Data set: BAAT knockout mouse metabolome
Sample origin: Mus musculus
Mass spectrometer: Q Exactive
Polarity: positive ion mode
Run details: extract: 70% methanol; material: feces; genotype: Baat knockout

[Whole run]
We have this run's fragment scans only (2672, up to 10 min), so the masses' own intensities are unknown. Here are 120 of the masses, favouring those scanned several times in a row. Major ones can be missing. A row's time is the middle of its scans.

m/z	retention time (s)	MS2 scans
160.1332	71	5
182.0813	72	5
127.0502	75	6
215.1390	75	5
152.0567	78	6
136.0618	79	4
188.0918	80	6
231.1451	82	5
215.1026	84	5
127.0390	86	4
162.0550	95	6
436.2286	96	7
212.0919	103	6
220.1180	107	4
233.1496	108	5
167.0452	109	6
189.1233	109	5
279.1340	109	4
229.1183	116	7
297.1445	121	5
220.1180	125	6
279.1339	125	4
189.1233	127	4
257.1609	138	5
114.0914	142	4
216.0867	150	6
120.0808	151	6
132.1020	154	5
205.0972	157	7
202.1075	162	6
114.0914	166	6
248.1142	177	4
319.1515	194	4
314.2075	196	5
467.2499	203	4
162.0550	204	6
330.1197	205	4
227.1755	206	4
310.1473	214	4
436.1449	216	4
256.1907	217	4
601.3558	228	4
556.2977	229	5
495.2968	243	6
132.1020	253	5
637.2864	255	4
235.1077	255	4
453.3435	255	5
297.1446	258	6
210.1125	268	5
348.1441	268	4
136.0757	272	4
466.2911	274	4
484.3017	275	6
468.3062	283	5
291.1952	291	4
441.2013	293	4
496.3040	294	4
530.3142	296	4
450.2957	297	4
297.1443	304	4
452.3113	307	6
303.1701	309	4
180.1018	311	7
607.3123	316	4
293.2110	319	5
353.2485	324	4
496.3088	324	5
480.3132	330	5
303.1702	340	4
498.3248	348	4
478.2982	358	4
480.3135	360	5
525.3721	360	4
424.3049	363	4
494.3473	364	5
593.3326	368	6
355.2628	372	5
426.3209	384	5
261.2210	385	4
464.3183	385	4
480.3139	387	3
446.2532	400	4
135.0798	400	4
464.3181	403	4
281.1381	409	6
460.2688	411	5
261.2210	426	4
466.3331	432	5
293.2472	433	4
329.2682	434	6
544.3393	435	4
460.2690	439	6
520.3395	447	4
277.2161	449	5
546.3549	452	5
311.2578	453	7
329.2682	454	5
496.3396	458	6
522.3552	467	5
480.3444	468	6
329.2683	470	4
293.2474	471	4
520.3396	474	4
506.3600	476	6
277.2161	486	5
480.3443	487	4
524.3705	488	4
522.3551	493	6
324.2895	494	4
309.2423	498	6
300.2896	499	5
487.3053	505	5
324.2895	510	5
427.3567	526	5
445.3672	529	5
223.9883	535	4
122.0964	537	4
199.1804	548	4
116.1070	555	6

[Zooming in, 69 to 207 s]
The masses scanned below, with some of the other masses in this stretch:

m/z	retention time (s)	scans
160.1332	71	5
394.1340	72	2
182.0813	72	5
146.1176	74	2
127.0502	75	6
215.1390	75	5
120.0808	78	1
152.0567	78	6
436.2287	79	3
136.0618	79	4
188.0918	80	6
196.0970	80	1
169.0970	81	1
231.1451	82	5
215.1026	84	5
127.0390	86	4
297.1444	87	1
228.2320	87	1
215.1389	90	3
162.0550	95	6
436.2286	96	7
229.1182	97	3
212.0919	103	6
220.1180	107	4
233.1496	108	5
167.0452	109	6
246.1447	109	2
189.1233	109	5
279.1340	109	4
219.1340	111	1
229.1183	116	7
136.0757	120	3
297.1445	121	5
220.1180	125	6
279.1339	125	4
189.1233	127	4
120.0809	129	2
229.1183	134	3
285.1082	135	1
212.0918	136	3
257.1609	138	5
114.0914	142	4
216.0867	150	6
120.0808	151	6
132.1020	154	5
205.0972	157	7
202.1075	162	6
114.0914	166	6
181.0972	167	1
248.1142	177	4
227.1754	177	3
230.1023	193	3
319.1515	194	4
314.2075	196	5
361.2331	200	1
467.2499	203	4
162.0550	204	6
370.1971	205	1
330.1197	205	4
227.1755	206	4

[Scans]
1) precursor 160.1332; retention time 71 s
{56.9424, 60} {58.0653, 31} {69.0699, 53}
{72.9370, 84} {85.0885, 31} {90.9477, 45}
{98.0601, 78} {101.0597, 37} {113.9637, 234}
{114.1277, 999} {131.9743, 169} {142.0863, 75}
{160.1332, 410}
Composition C8H18NO2+; not identified further. Estimated probability 0.98. Class: Carboxylic acids and derivatives.
Annotated peaks:
69.0699: C5H9+ loss of C3H9NO2
98.0601: C5H8NO+
114.1277: C7H16N+ loss of CH2O2
160.1332: precursor

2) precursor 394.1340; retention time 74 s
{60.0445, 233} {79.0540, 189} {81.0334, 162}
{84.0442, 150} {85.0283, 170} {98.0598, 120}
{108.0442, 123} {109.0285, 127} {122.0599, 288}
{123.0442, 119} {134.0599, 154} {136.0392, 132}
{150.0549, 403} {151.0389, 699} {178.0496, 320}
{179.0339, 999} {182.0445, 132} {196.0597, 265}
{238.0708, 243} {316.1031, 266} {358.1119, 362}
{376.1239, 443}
Composition C15H24NO11+; not identified further. Estimated probability 1.00.
Annotated peaks:
60.0445: C2H6NO+
79.0540: C6H7+
81.0334: C5H5O+
84.0442: C4H6NO+
85.0283: C4H5O2+
98.0598: C5H8NO+
108.0442: C6H6NO+
109.0285: C6H5O2+
122.0599: C7H8NO+
123.0442: C7H7O2+
134.0599: C8H8NO+
136.0392: C7H6NO2+
150.0549: C8H8NO2+
151.0389: C8H7O3+
178.0496: C9H8NO3+
179.0339: C9H7O4+
182.0445: C8H8NO4+
196.0597: C9H10NO4+
316.1031: C13H18NO8+ loss of C2H6O3
358.1119: C15H20NO9+ loss of 2 H2O
376.1239: C15H22NO10+ loss of H2O

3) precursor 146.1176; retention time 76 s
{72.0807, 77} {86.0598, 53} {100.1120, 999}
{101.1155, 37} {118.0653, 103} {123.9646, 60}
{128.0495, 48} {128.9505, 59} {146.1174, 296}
Composition C7H16NO2+; not identified further. Estimated probability 1.00. Class: Carboxylic acids and derivatives.
Annotated peaks:
72.0807: C4H10N+ loss of C3H6O2
86.0598: C4H8NO+ loss of C3H8O
100.1120: C6H14N+ loss of CH2O2
146.1174: precursor

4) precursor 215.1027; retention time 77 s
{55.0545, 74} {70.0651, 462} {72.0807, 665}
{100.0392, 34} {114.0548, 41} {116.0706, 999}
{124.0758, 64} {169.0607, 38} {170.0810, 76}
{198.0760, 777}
Ion C9H15N2O4+, likely [M+H]+ of C9H14N2O4; structure open. Estimated probability 1.00. Class: Carboxylic acids and derivatives.
Ranked candidates for C9H14N2O4 [M+H]+:
0.18 NC(=O)CCC(=O)N1CCCC1C(=O)O (in silico)
0.82 not listed
Annotated peaks:
55.0545: C4H7+
70.0651: C4H8N+
72.0807: C4H10N+
114.0548: C5H8NO2+
116.0706: C5H10NO2+ loss of C4H5NO2
124.0758: C7H10NO+ loss of C2H5NO3
170.0810: C8H12NO3+ loss of CH3NO
198.0760: C9H12NO4+ loss of NH3

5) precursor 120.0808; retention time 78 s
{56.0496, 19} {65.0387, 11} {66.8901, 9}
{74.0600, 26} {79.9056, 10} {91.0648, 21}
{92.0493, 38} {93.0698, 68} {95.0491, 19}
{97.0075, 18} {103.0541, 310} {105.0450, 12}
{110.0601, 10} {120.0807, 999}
Composition C8H10N+; not identified further. Estimated probability 1.00.
Annotated peaks:
56.0496: C3H6N+ loss of C5H4
92.0493: C6H6N+ loss of C2H4
93.0698: C7H9+ loss of HCN
103.0541: C8H7+ loss of NH3
120.0807: precursor

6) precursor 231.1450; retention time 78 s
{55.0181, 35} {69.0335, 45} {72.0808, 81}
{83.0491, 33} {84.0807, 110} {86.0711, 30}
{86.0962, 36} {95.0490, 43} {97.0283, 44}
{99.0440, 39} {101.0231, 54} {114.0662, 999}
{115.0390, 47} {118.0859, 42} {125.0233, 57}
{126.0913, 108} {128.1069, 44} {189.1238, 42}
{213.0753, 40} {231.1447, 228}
Ion C9H19N4O3+, likely [M+H]+ of C9H18N4O3; structure open. Estimated probability 0.99. Class: Carboxylic acids and derivatives.
Annotated peaks:
69.0335: C4H5O+
72.0808: C4H10N+
84.0807: C5H10N+
95.0490: C6H7O+
97.0283: C5H5O2+
101.0231: C4H5O3+
114.0662: C4H8N3O+
115.0390: C5H7O3+
118.0859: C5H12NO2+
125.0233: C6H5O3+
126.0913: C7H12NO+
128.1069: C7H14NO+
189.1238: C8H17N2O3+ loss of CH2N2
231.1447: precursor

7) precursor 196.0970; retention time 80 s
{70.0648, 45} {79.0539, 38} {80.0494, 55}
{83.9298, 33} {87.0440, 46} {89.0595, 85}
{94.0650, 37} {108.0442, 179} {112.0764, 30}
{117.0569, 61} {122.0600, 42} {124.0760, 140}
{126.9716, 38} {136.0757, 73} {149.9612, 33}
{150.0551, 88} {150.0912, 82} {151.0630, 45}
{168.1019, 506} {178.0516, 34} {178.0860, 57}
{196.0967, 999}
Composition C10H14NO3+; not identified further. Estimated probability 1.00.
Annotated peaks:
70.0648: C4H8N+
79.0539: C6H7+
80.0494: C5H6N+
87.0440: C4H7O2+
89.0595: C4H9O2+
94.0650: C6H8N+
108.0442: C6H6NO+ loss of C4H8O2
112.0764: C6H10NO+ loss of C4H4O2
117.0569: C8H7N+•
122.0600: C7H8NO+ loss of C3H6O2
124.0760: C7H10NO+ loss of C3H4O2
136.0757: C8H10NO+ loss of C2H4O2
150.0551: C8H8NO2+ loss of C2H6O
150.0912: C9H12NO+ loss of CH2O2
168.1019: C9H14NO2+ loss of CO
178.0860: C10H12NO2+ loss of H2O
196.0967: precursor

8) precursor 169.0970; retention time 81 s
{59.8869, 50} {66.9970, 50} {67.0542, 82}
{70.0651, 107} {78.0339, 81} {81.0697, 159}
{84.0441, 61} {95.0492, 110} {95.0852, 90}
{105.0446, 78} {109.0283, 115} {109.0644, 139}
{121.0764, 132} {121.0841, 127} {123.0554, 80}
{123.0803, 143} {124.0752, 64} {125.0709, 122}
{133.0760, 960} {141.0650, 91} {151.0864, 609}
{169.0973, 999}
Composition C8H13N2O2+; not identified further. Estimated probability 1.00.
Annotated peaks:
67.0542: C5H7+
70.0651: C4H8N+ loss of C4H5NO2
78.0339: C5H4N+ loss of C3H9NO2
81.0697: C6H9+ loss of C2H4N2O2
84.0441: C4H6NO+ loss of C4H7NO
95.0492: C6H7O+ loss of C2H6N2O
95.0852: C7H11+ loss of CH2N2O2
105.0446: C6H5N2+
109.0283: C6H5O2+ loss of C2H8N2
109.0644: C7H9O+ loss of CH4N2O
121.0764: C7H9N2+ loss of CH4O2
123.0554: C6H7N2O+ loss of C2H6O
124.0752: C7H10NO+ loss of CH3NO
125.0709: C6H9N2O+ loss of C2H4O
133.0760: C8H9N2+ loss of 2 H2O
141.0650: C6H9N2O2+ loss of C2H4
151.0864: C8H11N2O+ loss of H2O
169.0973: precursor

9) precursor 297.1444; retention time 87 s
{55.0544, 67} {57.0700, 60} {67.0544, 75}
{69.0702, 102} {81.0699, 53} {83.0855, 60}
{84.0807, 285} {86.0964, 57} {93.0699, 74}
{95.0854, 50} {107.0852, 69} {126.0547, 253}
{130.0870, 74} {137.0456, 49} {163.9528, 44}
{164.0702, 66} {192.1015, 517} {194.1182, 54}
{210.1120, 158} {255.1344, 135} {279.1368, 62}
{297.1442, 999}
Ion C14H21N2O5+, likely [M+H]+ of C14H20N2O5; structure open. Estimated probability 0.94. Class: Carboxylic acids and derivatives.
Ranked candidates for C14H20N2O5 [M+H]+:
0.07 CC(=O)NC(CCCCn1cc(O)c(=O)cc1C)C(=O)O (in silico)
0.05 CC(=O)NC(CCCCn1ccc(=O)c(O)c1C)C(=O)O (in silico)
0.04 CC(=O)NC(CCCCNCC(=O)c1ccco1)C(=O)O (in silico)
0.84 not listed
Annotated peaks:
55.0544: C4H7+
57.0700: C4H9+
67.0544: C5H7+
69.0702: C5H9+
81.0699: C6H9+
83.0855: C6H11+
84.0807: C5H10N+
86.0964: C5H12N+
93.0699: C7H9+
95.0854: C7H11+
107.0852: C8H11+
126.0547: C6H8NO2+
130.0870: C6H12NO2+
164.0702: C9H10NO2+
192.1015: C11H14NO2+
194.1182: C11H16NO2+
210.1120: C11H16NO3+ loss of C3H5NO2
255.1344: C12H19N2O4+ loss of C2H2O
297.1442: precursor

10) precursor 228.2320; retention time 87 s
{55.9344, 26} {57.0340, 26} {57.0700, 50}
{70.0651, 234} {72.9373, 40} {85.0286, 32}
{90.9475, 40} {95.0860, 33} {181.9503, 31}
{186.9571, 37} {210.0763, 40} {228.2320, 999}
Ion C14H30NO+, likely [M+H]+ of C14H29NO; structure open. Estimated probability 0.95.
Ranked candidates for C14H29NO [M+H]+:
0.32 Tetradecanamide, CCCCCCCCCCCCCC(N)=O
0.68 not listed
Annotated peaks:
57.0340: C3H5O+
57.0700: C4H9+
70.0651: C4H8N+
95.0860: C7H11+
228.2320: precursor

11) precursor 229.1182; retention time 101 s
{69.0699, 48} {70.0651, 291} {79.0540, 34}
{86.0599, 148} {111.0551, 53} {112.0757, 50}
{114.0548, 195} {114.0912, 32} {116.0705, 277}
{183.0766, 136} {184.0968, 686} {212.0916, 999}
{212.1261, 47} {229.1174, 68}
Composition C10H17N2O4+; not identified further. Estimated probability 1.00. Class: Carboxylic acids and derivatives.
Annotated peaks:
69.0699: C5H9+
70.0651: C4H8N+
86.0599: C4H8NO+
111.0551: C5H7N2O+
112.0757: C6H10NO+
114.0548: C5H8NO2+
116.0705: C5H10NO2+
183.0766: C8H11N2O3+ loss of C2H6O
184.0968: C9H14NO3+ loss of CH3NO
212.0916: C10H14NO4+ loss of NH3
229.1174: precursor

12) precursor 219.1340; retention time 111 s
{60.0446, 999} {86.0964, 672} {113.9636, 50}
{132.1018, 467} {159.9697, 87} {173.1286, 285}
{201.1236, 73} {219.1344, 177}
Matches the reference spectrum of Serylleucine. Formula C9H18N2O4, ion [M+H]+, structure CC(C)CC(NC(=O)C(N)CO)C(=O)O. Regioisomers cannot be ruled out by MS2. Class: Carboxylic acids and derivatives.
Annotated peaks:
60.0446: C2H6NO+
86.0964: C5H12N+
132.1018: C6H14NO2+ loss of C3H5NO2
173.1286: C8H17N2O2+ loss of CH2O2
201.1236: C9H17N2O3+ loss of H2O
219.1344: precursor

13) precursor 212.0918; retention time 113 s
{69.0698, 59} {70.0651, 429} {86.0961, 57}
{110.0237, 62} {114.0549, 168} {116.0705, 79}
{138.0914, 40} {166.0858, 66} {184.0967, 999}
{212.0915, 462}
Composition C10H14NO4+; not identified further. Estimated probability 0.99. Class: Carboxylic acids and derivatives.
Annotated peaks:
69.0698: C5H9+
70.0651: C4H8N+
110.0237: C5H4NO2+
114.0549: C5H8NO2+ loss of C5H6O2
116.0705: C5H10NO2+ loss of C5H4O2
166.0858: C9H12NO2+ loss of CH2O2
184.0967: C9H14NO3+ loss of CO
212.0915: precursor

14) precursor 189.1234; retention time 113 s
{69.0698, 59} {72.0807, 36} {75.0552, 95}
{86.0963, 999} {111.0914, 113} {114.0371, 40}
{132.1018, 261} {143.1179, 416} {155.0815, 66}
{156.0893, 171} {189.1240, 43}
Ion C8H17N2O3+, likely [M+H]+ of C8H16N2O3; structure open. Estimated probability 0.97. Class: Carboxylic acids and derivatives.
Ranked candidates for C8H16N2O3 [M+H]+:
0.16 Gly-Ile, CCC(C)C(NC(=O)CN)C(=O)O
0.12 Gly-Leu, CC(C)CC(NC(=O)CN)C(=O)O
0.72 not listed
Annotated peaks:
69.0698: C5H9+
75.0552: C2H7N2O+
86.0963: C5H12N+
111.0914: C6H11N2+ loss of C2H6O3
132.1018: C6H14NO2+ loss of C2H3NO
143.1179: C7H15N2O+ loss of CH2O2
155.0815: C7H11N2O2+
189.1240: precursor

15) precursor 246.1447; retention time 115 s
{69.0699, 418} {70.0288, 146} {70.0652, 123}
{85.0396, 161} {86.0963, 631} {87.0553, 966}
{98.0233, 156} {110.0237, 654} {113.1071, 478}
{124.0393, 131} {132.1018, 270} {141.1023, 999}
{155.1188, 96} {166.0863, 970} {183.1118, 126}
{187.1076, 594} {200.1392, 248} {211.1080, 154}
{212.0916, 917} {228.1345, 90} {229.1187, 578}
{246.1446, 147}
Ion C10H20N3O4+, likely [M+H]+ of C10H19N3O4; structure open. Estimated probability 1.00. Class: Carboxylic acids and derivatives.
Ranked candidates for C10H19N3O4 [M+H]+:
0.18 Asparaginyl-Isoleucine, CCC(C)C(NC(=O)C(N)CC(N)=O)C(=O)O
0.04 Asn-Leu, CC(C)CC(NC(=O)C(N)CC(N)=O)C(=O)O
0.78 not listed
Annotated peaks:
69.0699: C5H9+
70.0288: C3H4NO+
70.0652: C4H8N+
85.0396: C3H5N2O+
86.0963: C5H12N+
87.0553: C3H7N2O+
98.0233: C4H4NO2+
110.0237: C5H4NO2+
113.1071: C6H13N2+
124.0393: C6H6NO2+
132.1018: C6H14NO2+
141.1023: C7H13N2O+
155.1188: C8H15N2O+ loss of C2H5NO3
166.0863: C9H12NO2+
183.1118: C9H15N2O2+ loss of CH5NO2
187.1076: C8H15N2O3+ loss of C2H5NO
200.1392: C9H18N3O2+ loss of CH2O2
211.1080: C10H15N2O3+ loss of H2O + NH3
228.1345: C10H18N3O3+ loss of H2O
229.1187: C10H17N2O4+ loss of NH3
246.1446: precursor

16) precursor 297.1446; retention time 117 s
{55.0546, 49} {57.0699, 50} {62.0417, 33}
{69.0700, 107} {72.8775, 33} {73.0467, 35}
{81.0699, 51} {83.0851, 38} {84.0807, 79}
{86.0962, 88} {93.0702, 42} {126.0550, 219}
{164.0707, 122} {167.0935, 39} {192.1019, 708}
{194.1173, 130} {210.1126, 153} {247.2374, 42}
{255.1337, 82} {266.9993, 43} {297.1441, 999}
Ion C14H21N2O5+, likely [M+H]+ of C14H20N2O5; structure open. Estimated probability 0.95. Class: Carboxylic acids and derivatives.
Ranked candidates for C14H20N2O5 [M+H]+:
0.07 CC(=O)NC(CCCCn1cc(O)c(=O)cc1C)C(=O)O (in silico)
0.05 CC(=O)NC(CCCCn1ccc(=O)c(O)c1C)C(=O)O (in silico)
0.04 CC(=O)NC(CCCCNCC(=O)c1ccco1)C(=O)O (in silico)
0.84 not listed
Annotated peaks:
55.0546: C4H7+
57.0699: C4H9+
69.0700: C5H9+
81.0699: C6H9+
83.0851: C6H11+
84.0807: C5H10N+
86.0962: C5H12N+
93.0702: C7H9+
126.0550: C6H8NO2+
164.0707: C9H10NO2+
192.1019: C11H14NO2+
194.1173: C11H16NO2+
210.1126: C11H16NO3+ loss of C3H5NO2
255.1337: C12H19N2O4+ loss of C2H2O
297.1441: precursor

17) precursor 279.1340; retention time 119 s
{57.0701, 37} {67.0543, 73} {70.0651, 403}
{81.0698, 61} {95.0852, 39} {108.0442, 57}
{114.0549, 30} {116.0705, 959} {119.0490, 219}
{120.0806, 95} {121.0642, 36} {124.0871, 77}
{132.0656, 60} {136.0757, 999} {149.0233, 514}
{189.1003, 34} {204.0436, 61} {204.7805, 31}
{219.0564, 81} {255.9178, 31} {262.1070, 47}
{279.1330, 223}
Formula C14H18N2O4, ion [M+H]+. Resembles tyrosyl-proline (NC(Cc1ccc(O)cc1)C(=O)N1CCCC1C(=O)O) but not peak for peak; possibly an isomer. Belongs to Carboxylic acids and derivatives.
Annotated peaks:
70.0651: C4H8N+
114.0549: C5H8NO2+
116.0705: C5H10NO2+
119.0490: C8H7O+
136.0757: C8H10NO+
149.0233: C8H5O3+
262.1070: C14H16NO4+ loss of NH3
279.1330: precursor

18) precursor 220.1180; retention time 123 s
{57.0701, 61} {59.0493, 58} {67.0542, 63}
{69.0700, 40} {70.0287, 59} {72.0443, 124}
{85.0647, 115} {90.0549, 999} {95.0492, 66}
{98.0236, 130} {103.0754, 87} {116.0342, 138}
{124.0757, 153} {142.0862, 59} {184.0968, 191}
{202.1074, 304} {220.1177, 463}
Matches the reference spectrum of pantothenic acid. Formula C9H17NO5, ion [M+H]+, structure CC(C)(CO)C(O)C(=O)NCCC(=O)O. Belongs to Organic oxygen compounds > Organooxygen compounds.
Annotated peaks:
57.0701: C4H9+
59.0493: C3H7O+
67.0542: C5H7+
69.0700: C5H9+
70.0287: C3H4NO+
72.0443: C3H6NO+
85.0647: C5H9O+
90.0549: C3H8NO2+
95.0492: C6H7O+
98.0236: C4H4NO2+
103.0754: C5H11O2+
116.0342: C4H6NO3+
124.0757: C7H10NO+
142.0862: C7H12NO2+ loss of C2H6O3
184.0968: C9H14NO3+ loss of 2 H2O
202.1074: C9H16NO4+ loss of H2O
220.1177: precursor

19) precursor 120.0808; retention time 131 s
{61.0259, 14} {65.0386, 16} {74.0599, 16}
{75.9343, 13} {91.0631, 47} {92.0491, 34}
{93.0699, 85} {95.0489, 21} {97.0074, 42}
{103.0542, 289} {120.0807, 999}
Composition C8H10N+; not identified further. Estimated probability 1.00.
Annotated peaks:
65.0386: C5H5+ loss of C3H5N
92.0491: C6H6N+ loss of C2H4
93.0699: C7H9+ loss of HCN
103.0542: C8H7+ loss of NH3
120.0807: precursor

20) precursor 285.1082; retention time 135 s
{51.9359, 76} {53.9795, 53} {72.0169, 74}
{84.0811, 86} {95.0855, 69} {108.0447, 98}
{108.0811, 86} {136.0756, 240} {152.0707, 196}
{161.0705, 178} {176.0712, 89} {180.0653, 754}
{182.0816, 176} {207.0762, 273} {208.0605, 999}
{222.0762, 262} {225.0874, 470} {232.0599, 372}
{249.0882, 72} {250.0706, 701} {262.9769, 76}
Composition C12H17N2O6+; not identified further. Estimated probability 0.99.
Annotated peaks:
84.0811: C5H10N+
95.0855: C7H11+
108.0447: C6H6NO+
108.0811: C7H10N+
136.0756: C8H10NO+
152.0707: C8H10NO2+
161.0705: C9H9N2O+
176.0712: C10H10NO2+
180.0653: C9H10NO3+
182.0816: C9H12NO3+
207.0762: C10H11N2O3+ loss of C2H6O3
208.0605: C10H10NO4+ loss of C2H7NO2
222.0762: C11H12NO4+ loss of CH5NO2
225.0874: C10H13N2O4+ loss of C2H4O2
232.0599: C12H10NO4+ loss of 2 H2O + NH3
250.0706: C12H12NO5+ loss of H2O + NH3

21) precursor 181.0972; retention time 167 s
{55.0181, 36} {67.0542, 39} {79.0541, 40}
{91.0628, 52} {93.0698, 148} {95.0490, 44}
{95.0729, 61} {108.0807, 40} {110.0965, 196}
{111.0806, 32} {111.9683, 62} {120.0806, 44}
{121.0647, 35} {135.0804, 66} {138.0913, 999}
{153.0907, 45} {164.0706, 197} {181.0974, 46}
Composition C9H13N2O2+; not identified further. Estimated probability 1.00.
Annotated peaks:
93.0698: C7H9+ loss of C2H4N2O2
95.0490: C6H7O+ loss of C3H6N2O
108.0807: C7H10N+ loss of C2H3NO2
110.0965: C7H12N+ loss of C2HNO2
120.0806: C8H10N+ loss of CH3NO2
138.0913: C8H12NO+ loss of HNCO
164.0706: C9H10NO2+ loss of NH3
181.0974: precursor

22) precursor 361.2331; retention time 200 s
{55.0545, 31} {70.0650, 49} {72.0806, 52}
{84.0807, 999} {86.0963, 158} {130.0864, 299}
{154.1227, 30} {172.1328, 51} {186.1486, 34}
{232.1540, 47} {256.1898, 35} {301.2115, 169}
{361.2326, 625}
Ion C17H33N2O6+, likely [M+H]+ of C17H32N2O6; structure open. Estimated probability 0.92. Class: Carboxylic acids and derivatives.
Annotated peaks:
70.0650: C4H8N+
72.0806: C4H10N+
84.0807: C5H10N+
86.0963: C5H12N+
130.0864: C6H12NO2+
172.1328: C9H18NO2+
232.1540: C11H22NO4+
301.2115: C15H29N2O4+ loss of C2H4O2
361.2326: precursor

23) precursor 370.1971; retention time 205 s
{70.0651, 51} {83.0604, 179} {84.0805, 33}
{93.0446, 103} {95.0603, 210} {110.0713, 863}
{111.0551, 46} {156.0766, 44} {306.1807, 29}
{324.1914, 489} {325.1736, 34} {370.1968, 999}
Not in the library, but it fragments like a known compound (O=C(O)C(Cc1cnc[nH]1)NC1CCCC1) offset by +146.0579 = +C6H10O4. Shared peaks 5, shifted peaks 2. Formula C17H27N3O6, [M+H]+. Treat the relationship as a lead only.
Annotated peaks:
83.0604: C4H7N2+
95.0603: C5H7N2+
110.0713: C5H8N3+
156.0766: C6H10N3O2+
324.1914: C16H26N3O4+ loss of CH2O2
370.1968: precursor

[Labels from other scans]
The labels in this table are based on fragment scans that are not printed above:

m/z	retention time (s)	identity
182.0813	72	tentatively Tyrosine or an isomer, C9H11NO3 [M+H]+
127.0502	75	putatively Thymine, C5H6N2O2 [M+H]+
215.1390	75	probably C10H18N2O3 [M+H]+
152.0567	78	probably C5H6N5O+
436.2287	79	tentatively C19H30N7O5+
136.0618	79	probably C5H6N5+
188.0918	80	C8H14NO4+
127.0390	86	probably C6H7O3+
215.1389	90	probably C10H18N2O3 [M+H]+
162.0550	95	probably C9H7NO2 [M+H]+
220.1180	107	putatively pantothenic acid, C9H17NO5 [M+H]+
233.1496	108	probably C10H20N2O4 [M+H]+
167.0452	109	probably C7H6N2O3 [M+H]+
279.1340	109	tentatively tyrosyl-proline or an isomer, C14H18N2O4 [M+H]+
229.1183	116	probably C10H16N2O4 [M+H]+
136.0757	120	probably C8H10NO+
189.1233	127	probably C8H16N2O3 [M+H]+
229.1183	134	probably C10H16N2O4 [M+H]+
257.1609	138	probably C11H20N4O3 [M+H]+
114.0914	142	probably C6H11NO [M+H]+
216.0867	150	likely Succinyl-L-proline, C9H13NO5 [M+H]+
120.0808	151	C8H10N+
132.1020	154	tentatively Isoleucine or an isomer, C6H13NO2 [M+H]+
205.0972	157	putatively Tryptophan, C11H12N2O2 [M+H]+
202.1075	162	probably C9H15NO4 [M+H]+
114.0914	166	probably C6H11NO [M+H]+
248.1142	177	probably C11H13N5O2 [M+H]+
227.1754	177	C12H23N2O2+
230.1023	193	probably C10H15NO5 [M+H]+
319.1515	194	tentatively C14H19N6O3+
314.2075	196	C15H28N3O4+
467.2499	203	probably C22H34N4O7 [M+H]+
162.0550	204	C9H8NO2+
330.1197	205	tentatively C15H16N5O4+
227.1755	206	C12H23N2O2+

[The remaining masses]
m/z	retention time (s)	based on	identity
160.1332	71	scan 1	C8H18NO2+
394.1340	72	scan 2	C15H24NO11+
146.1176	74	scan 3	C7H16NO2+
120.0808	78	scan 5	C8H10N+
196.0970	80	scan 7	C10H14NO3+
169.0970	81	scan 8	C8H13N2O2+
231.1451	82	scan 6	probably C9H18N4O3 [M+H]+
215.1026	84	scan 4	probably C9H14N2O4 [M+H]+
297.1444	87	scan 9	probably C14H20N2O5 [M+H]+
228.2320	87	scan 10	probably C14H29NO [M+H]+
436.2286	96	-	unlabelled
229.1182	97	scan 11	C10H17N2O4+
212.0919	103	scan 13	C10H14NO4+
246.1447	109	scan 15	probably C10H19N3O4 [M+H]+
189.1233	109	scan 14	probably C8H16N2O3 [M+H]+
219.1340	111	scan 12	putatively Serylleucine or an isomer, C9H18N2O4 [M+H]+
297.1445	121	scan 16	probably C14H20N2O5 [M+H]+
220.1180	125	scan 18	putatively pantothenic acid, C9H17NO5 [M+H]+
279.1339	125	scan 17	tentatively tyrosyl-proline or an isomer, C14H18N2O4 [M+H]+
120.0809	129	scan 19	C8H10N+
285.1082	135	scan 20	C12H17N2O6+
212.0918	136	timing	probably [M+H-NH3]+ of the molecule that gives 229.1183 (C10H16N2O4)
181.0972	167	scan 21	C9H13N2O2+
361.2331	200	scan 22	probably C17H32N2O6 [M+H]+
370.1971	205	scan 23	probably C17H27N3O6 [M+H]+

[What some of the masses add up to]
- At 134 s, 2 masses probably come from one molecule, C10H16N2O4: 229.1183 [M+H]+ and 212.0918 [M+H-NH3]+.